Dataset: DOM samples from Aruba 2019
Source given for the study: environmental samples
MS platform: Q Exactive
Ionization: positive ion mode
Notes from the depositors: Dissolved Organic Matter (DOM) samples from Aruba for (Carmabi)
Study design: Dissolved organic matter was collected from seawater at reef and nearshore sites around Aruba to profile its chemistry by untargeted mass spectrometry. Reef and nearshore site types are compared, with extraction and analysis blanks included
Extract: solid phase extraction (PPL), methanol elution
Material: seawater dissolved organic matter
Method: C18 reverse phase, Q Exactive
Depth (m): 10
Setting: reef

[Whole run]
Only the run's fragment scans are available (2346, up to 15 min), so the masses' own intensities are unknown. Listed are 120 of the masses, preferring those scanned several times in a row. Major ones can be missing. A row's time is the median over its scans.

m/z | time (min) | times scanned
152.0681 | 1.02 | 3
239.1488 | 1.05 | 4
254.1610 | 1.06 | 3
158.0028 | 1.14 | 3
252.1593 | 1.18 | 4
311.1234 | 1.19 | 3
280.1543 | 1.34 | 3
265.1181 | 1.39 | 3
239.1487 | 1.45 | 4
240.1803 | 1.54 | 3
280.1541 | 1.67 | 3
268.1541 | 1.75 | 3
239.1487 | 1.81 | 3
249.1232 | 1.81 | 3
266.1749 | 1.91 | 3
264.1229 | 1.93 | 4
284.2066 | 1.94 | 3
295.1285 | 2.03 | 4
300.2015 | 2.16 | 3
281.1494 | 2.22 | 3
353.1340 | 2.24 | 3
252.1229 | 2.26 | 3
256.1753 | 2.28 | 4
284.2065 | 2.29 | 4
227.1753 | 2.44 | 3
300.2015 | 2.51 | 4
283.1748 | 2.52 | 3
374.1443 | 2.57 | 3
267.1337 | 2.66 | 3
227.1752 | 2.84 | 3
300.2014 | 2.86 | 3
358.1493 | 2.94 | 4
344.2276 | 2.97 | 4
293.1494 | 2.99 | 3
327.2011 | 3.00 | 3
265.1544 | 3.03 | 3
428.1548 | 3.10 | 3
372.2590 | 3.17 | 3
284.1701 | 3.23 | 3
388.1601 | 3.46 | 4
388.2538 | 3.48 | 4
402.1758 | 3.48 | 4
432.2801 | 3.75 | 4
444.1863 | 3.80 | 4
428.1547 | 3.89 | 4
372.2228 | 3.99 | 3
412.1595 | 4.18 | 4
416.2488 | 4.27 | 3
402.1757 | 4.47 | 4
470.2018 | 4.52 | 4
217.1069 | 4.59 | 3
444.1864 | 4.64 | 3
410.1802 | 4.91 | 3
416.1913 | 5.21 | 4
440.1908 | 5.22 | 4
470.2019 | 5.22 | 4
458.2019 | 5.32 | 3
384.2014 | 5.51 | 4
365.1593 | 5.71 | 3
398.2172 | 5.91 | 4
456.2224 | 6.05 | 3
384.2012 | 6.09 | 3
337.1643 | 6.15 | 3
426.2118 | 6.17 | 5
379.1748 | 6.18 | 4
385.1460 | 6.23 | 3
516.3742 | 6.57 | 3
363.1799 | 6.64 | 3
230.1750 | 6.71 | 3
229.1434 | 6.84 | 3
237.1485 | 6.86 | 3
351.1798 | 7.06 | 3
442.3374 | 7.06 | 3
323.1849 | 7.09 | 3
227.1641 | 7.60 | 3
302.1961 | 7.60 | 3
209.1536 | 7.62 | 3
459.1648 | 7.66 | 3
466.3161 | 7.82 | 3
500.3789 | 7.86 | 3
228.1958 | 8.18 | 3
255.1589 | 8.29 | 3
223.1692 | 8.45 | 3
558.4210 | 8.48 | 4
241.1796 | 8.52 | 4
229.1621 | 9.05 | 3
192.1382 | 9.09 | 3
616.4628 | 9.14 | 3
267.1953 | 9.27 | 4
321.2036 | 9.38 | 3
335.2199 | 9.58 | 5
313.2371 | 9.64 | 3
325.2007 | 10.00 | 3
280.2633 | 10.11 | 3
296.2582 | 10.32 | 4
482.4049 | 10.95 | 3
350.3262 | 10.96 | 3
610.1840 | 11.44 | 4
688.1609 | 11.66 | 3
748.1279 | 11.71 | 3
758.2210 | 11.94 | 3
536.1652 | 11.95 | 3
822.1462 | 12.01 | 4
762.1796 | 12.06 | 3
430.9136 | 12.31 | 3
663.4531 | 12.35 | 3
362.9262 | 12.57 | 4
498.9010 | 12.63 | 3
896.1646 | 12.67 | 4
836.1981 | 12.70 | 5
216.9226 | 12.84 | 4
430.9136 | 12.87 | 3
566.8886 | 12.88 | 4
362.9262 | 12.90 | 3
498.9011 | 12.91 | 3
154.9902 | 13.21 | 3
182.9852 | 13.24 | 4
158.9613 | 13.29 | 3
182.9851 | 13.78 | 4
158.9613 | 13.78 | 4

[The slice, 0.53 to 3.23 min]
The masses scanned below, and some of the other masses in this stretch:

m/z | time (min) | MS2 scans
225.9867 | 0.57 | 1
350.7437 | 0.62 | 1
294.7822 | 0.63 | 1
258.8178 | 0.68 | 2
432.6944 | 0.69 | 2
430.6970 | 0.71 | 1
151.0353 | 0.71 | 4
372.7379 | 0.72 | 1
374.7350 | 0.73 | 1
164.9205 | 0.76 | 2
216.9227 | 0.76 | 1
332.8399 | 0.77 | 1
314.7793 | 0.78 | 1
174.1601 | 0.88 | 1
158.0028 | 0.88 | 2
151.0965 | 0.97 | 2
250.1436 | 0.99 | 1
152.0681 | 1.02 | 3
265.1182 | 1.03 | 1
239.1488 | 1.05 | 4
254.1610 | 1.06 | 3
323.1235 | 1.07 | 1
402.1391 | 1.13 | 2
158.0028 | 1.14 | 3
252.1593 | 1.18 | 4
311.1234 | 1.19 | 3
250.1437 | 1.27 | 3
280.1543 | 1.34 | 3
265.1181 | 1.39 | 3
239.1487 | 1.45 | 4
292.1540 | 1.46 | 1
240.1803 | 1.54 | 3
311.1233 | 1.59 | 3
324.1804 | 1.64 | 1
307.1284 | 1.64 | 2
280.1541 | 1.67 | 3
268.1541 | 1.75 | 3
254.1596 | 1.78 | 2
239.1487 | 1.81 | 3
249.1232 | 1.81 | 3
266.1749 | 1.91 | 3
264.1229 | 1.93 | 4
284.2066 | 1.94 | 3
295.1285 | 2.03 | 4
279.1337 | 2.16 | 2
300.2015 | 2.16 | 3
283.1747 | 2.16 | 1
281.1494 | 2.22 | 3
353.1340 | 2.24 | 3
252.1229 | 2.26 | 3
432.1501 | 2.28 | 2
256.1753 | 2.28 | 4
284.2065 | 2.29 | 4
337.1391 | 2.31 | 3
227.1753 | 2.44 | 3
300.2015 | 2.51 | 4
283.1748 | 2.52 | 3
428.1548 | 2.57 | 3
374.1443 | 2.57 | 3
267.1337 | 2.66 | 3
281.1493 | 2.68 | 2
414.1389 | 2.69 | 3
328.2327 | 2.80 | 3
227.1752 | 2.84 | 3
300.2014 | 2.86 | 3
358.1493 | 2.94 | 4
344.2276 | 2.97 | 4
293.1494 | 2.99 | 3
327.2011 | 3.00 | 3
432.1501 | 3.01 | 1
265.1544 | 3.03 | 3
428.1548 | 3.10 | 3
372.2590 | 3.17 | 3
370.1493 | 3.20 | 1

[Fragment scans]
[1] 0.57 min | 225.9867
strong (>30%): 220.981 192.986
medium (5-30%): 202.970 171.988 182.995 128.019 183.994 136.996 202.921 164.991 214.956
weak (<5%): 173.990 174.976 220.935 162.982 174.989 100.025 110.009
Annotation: Reads as inorganic or metal-containing ion.

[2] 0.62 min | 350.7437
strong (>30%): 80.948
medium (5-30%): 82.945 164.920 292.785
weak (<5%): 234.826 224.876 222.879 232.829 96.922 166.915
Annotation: Reads as inorganic or metal-containing ion.

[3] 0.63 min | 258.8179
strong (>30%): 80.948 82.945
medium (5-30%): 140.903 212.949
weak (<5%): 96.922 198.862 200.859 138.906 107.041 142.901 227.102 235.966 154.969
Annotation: Reads as inorganic or metal-containing ion.

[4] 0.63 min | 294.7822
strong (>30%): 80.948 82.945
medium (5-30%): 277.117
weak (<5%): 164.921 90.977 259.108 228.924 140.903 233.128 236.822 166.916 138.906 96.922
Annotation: Reads as inorganic or metal-containing ion.

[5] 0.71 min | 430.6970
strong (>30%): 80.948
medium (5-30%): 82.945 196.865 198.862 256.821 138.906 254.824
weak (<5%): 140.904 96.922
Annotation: Reads as inorganic or metal-containing ion.

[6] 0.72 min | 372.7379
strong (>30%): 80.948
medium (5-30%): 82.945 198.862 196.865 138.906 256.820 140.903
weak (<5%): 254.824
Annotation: Reads as inorganic or metal-containing ion.

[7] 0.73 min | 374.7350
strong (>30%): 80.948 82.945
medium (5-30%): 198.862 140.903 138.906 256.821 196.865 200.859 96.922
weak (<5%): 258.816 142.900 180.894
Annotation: Reads as inorganic or metal-containing ion.

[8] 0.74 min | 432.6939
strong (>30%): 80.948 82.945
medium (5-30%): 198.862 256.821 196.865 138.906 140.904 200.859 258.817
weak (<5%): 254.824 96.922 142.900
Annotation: Reads as inorganic or metal-containing ion.

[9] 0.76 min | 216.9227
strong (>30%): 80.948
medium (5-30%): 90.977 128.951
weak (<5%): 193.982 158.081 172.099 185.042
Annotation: Reads as inorganic or metal-containing ion.

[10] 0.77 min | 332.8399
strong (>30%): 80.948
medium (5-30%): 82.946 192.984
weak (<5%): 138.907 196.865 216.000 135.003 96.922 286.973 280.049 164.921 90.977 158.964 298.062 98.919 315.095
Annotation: Reads as inorganic or metal-containing ion.

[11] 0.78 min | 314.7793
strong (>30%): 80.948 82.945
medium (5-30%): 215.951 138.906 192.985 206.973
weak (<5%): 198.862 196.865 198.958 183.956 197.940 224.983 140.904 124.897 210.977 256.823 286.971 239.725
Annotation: Reads as inorganic or metal-containing ion.

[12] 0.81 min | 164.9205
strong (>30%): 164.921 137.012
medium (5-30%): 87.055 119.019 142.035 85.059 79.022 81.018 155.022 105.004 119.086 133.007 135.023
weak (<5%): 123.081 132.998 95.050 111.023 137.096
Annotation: No annotation.

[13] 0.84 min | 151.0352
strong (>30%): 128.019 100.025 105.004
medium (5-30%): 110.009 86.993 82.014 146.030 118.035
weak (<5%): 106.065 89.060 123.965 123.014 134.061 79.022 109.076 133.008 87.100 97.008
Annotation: Reads as magnesium adduct ion (MgC5H7N2O2+).

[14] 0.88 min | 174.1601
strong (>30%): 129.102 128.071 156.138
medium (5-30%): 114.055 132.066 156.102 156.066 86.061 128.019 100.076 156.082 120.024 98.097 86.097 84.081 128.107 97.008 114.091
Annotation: Best ion formula, uncertain: C8H20N3O+. This spectrum alone may not be enough to confirm it.

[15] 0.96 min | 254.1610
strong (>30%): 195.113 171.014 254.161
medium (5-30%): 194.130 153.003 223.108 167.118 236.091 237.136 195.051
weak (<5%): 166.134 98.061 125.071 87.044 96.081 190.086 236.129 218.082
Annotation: C11H20N5O2+; most likely C11H19N5O2 as [M+H]+. No structure assigned. Class: Carboxylic acids and derivatives.
Ranked candidates for C11H19N5O2 [M+H]+:
Verpacamide A, NC(N)=NCCCC1NC(=O)C2CCCN2C1=O (0.34)
something else (0.66)
Fragment ions:
167.118 = C9H15N2O+ loss of C2H5N3O
194.130 = C10H16N3O+ loss of CH4N2O
195.113 = C10H15N2O2+ loss of CH5N3
254.161 = precursor

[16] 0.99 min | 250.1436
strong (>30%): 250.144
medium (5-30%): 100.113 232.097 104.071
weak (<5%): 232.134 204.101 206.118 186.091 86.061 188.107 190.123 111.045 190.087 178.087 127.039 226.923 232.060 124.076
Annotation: The ion is C14H20NO3+.
Fragment ions:
86.061 = C4H8NO+ loss of C10H12O2
100.113 = C6H14N+ loss of C8H6O3
104.071 = C4H10NO2+ loss of C10H10O
111.045 = C6H7O2+ loss of C8H13NO
124.076 = C7H10NO+ loss of C7H10O2
127.039 = C6H7O3+ loss of C8H13N
178.087 = C10H12NO2+ loss of C4H8O
186.091 = C12H12NO+
188.107 = C12H14NO+ loss of C2H6O2
190.087 = C11H12NO2+ loss of C3H8O
190.123 = C12H16NO+ loss of C2H4O2
206.118 = C12H16NO2+ loss of C2H4O
232.134 = C14H18NO2+ loss of H2O
250.144 = precursor

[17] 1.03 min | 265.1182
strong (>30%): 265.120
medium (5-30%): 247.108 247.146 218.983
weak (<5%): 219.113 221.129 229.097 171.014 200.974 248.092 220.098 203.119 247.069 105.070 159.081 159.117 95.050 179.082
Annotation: The ion is C13H17N2O4+.
Fragment ions:
95.050 = C6H7O+ loss of C7H10N2O3
105.070 = C8H9+ loss of C5H8N2O4
159.081 = C11H11O+ loss of C2H6N2O3
159.117 = C12H15+ loss of CH2N2O4
179.082 = C9H11N2O2+ loss of C4H6O2
203.119 = C12H15N2O+ loss of CH2O3
219.113 = C12H15N2O2+ loss of CH2O2
220.098 = C12H14NO3+ loss of CH3NO
221.129 = C12H17N2O2+ loss of CO2
229.097 = C13H13N2O2+ loss of 2 H2O
247.108 = C13H15N2O3+ loss of H2O
248.092 = C13H14NO4+ loss of NH3
265.120 = precursor

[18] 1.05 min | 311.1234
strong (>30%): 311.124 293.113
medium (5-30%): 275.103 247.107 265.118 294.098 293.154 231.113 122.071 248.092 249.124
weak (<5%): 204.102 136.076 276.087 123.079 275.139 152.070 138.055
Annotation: C14H19N2O6+; most likely C14H18N2O6 as [M+H]+. No structure assigned.
Fragment ions:
136.076 = C8H10NO+ loss of C6H9NO5
138.055 = C7H8NO2+ loss of C7H11NO4
152.070 = C8H10NO2+ loss of C6H9NO4
204.102 = C12H14NO2+ loss of C2H5NO4
231.113 = C13H15N2O2+ loss of CH4O4
248.092 = C13H14NO4+ loss of CH5NO2
249.124 = C13H17N2O3+ loss of CH2O3
265.118 = C13H17N2O4+ loss of CH2O2
275.103 = C14H15N2O4+ loss of 2 H2O
276.087 = C14H14NO5+ loss of H2O + NH3
293.113 = C14H17N2O5+ loss of H2O
294.098 = C14H16NO6+ loss of NH3
311.124 = precursor

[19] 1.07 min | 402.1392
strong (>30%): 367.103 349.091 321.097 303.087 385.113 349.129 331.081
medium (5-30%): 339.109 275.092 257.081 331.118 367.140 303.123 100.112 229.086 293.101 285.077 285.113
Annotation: The ion is C17H24NO10+.
Fragment ions:
229.086 = C14H13O3+
257.081 = C15H13O4+
275.092 = C15H15O5+
285.077 = C16H13O5+
303.087 = C16H15O6+
321.097 = C16H17O7+
331.081 = C17H15O7+
349.091 = C17H17O8+ loss of 2 H2O + NH3
367.103 = C17H19O9+ loss of H2O + NH3
385.113 = C17H21O10+ loss of NH3

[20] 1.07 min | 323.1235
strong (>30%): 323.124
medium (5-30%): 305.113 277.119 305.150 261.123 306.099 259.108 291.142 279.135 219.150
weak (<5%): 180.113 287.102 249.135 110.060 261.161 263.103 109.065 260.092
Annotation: The ion is C15H19N2O6+.
Fragment ions:
109.065 = C7H9O+
110.060 = C6H8NO+
259.108 = C14H15N2O3+ loss of CH2O2 + H2O
260.092 = C14H14NO4+ loss of CH5NO2
261.123 = C14H17N2O3+ loss of CH2O3
263.103 = C13H15N2O4+ loss of C2H4O2
277.119 = C14H17N2O4+ loss of CH2O2
279.135 = C14H19N2O4+ loss of CO2
305.113 = C15H17N2O5+ loss of H2O
323.124 = precursor

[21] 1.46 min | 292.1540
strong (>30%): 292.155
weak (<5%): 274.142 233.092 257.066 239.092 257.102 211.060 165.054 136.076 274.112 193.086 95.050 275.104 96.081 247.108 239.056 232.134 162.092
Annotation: C16H22NO4+; most likely C16H21NO4 as [M+H]+. No structure assigned.
Ranked candidates for C16H21NO4 [M+H]+:
4-cyano-4-(3,4-dimethoxyphenyl)-5-methylhexanoic acid, COc1ccc(C(C#N)(CCC(=O)O)C(C)C)cc1OC (0.20)
something else (0.80)
Fragment ions:
95.050 = C6H7O+ loss of C10H15NO3
96.081 = C6H10N+ loss of C10H12O4
136.076 = C8H10NO+ loss of C8H12O3
162.092 = C10H12NO+ loss of C6H10O3
165.054 = C9H9O3+ loss of C7H13NO
193.086 = C11H13O3+ loss of C5H9NO
232.134 = C14H18NO2+ loss of C2H4O2
292.155 = precursor

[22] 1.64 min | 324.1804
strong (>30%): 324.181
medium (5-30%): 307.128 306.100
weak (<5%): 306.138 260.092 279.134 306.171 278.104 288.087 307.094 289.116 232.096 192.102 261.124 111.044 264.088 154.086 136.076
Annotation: Neutral losses: H2O to 306.171. Fragments with one fitting formula: 154.086 C8H12NO2+, 136.076 C8H10NO+, 111.044 C6H7O2+. Possible markers: 136.076 (tyrosine immonium).

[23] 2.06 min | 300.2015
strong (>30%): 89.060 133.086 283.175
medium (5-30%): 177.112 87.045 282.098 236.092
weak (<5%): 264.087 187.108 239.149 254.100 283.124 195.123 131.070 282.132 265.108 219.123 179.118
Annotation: Best structure, with high confidence: Hexaethylene glycol, OCCOCCOCCOCCOCCOCCO (C12H26O7, [M+NH4]+). Class: Organooxygen compounds.
Ranked candidates for C12H26O7 [M+NH4]+:
Hexaethylene glycol, OCCOCCOCCOCCOCCOCCO (0.93)
something else (0.07)
Fragment ions:
87.045 = C4H7O2+
89.060 = C4H9O2+
133.086 = C6H13O3+
239.149 = C10H23O6+ loss of C2H7NO
283.175 = C12H27O7+ loss of NH3

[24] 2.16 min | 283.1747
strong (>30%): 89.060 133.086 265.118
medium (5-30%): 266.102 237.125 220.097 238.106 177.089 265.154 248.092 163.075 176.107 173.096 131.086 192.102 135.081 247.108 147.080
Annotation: Elutes with scan 23, and the two masses fit one molecule, C12H26O7, as [M+NH4]+ there and [M+H]+ here. Without that clue: Fragments with one fitting formula: 135.081 C9H11O+, 133.086 C6H13O3+, 89.060 C4H9O2+. Possible markers: 133.086 (polyethylene glycol unit), 89.060 (polyethylene glycol unit).

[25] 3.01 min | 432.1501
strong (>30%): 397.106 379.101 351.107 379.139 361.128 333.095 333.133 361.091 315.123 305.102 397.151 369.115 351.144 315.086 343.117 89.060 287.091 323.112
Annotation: C18H26NO11+; most likely C18H22O11 as [M+NH4]+. No structure assigned.

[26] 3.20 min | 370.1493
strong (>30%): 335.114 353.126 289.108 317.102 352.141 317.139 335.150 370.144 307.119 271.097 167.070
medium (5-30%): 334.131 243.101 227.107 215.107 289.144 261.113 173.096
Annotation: The ion is C17H24NO8+.
Fragment ions:
167.070 = C9H11O3+
173.096 = C12H13O+ loss of C5H11NO7
215.107 = C14H15O2+ loss of C3H9NO6
227.107 = C15H15O2+
261.113 = C15H17O4+ loss of C2H7NO4
271.097 = C16H15O4+
289.108 = C16H17O5+
317.102 = C17H17O6+ loss of 2 H2O + NH3
352.141 = C17H22NO7+ loss of H2O

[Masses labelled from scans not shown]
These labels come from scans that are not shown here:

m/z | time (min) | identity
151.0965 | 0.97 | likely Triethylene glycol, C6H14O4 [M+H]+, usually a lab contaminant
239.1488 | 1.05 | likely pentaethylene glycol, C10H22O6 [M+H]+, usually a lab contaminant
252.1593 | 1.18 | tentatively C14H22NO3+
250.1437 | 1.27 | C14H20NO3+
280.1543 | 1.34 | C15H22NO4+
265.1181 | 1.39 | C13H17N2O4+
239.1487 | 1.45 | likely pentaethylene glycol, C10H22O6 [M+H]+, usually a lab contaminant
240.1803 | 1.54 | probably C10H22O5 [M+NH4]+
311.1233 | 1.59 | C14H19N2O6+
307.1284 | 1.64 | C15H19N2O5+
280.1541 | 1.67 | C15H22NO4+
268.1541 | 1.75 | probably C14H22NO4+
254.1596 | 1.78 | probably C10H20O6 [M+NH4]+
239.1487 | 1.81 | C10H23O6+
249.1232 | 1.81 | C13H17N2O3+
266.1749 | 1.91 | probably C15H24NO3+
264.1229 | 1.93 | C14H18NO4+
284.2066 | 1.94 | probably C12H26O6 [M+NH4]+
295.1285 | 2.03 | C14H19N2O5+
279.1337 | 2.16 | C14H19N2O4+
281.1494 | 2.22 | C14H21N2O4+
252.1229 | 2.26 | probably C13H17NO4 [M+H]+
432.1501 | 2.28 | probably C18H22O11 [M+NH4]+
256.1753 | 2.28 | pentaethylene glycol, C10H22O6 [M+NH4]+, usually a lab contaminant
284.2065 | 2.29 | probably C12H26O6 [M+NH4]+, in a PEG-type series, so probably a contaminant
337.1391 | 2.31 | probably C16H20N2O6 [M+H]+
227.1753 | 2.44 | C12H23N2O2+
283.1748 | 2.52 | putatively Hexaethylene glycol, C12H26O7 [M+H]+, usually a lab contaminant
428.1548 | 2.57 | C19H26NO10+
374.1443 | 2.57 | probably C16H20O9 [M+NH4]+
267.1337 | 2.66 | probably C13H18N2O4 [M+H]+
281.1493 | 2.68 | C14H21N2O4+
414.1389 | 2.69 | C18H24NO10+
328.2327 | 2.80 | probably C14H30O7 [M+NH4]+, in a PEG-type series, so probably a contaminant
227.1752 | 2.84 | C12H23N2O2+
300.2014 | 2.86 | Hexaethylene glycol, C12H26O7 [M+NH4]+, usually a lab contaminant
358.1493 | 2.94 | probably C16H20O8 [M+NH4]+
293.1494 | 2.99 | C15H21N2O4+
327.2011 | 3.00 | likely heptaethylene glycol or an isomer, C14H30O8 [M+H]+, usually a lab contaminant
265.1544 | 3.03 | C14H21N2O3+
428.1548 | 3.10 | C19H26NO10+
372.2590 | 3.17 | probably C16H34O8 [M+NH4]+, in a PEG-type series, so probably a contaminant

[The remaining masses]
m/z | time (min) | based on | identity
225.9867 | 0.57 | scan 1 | probably an inorganic or metal-containing ion
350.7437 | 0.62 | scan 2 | probably an inorganic or metal-containing ion
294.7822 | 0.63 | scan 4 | probably an inorganic or metal-containing ion
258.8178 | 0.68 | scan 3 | probably an inorganic or metal-containing ion
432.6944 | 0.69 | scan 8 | probably an inorganic or metal-containing ion
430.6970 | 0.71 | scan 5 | probably an inorganic or metal-containing ion
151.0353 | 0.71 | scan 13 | probably a magnesium adduct ion
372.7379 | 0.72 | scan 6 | probably an inorganic or metal-containing ion
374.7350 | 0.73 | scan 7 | probably an inorganic or metal-containing ion
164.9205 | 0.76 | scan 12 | unknown
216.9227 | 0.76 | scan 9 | probably an inorganic or metal-containing ion
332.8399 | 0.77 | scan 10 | probably an inorganic or metal-containing ion
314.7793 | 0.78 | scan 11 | probably an inorganic or metal-containing ion
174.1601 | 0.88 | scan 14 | tentatively C8H20N3O+
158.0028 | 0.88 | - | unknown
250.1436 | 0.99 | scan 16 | C14H20NO3+
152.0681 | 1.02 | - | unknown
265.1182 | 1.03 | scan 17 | C13H17N2O4+
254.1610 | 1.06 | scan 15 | probably C11H19N5O2 [M+H]+
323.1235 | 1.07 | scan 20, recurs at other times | C15H19N2O6+ (perhaps background, or a peak's tail)
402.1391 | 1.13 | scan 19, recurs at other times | C17H24NO10+ (perhaps background, or a peak's tail)
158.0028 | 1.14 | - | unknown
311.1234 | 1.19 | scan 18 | probably C14H18N2O6 [M+H]+
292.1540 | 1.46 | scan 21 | probably C16H21NO4 [M+H]+
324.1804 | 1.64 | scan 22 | unknown
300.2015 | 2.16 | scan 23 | Hexaethylene glycol, C12H26O7 [M+NH4]+, usually a lab contaminant
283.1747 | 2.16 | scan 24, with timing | probably [M+H]+ of the molecule that gives 300.2015 (Hexaethylene glycol), usually a lab contaminant
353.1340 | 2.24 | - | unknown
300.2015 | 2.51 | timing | probably [M+NH4]+ of the molecule that gives 283.1748 (putatively Hexaethylene glycol), usually a lab contaminant
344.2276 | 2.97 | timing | probably [M+NH4]+ of the molecule that gives 327.2011 (likely heptaethylene glycol or an isomer), usually a lab contaminant
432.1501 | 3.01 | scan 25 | probably C18H22O11 [M+NH4]+
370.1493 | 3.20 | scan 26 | C17H24NO8+

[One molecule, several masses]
- At 2.16 min, 2 masses probably come from one molecule, Hexaethylene glycol (C12H26O7), usually a lab contaminant: 300.2015 [M+NH4]+ and 283.1747 [M+H]+.
- At 2.52 min, 2 masses probably come from one molecule, putatively Hexaethylene glycol (C12H26O7), usually a lab contaminant: 283.1748 [M+H]+ and 300.2015 [M+NH4]+.
- At 3.00 min, 2 masses probably come from one molecule, likely heptaethylene glycol or an isomer (C14H30O8), usually a lab contaminant: 327.2011 [M+H]+ and 344.2276 [M+NH4]+.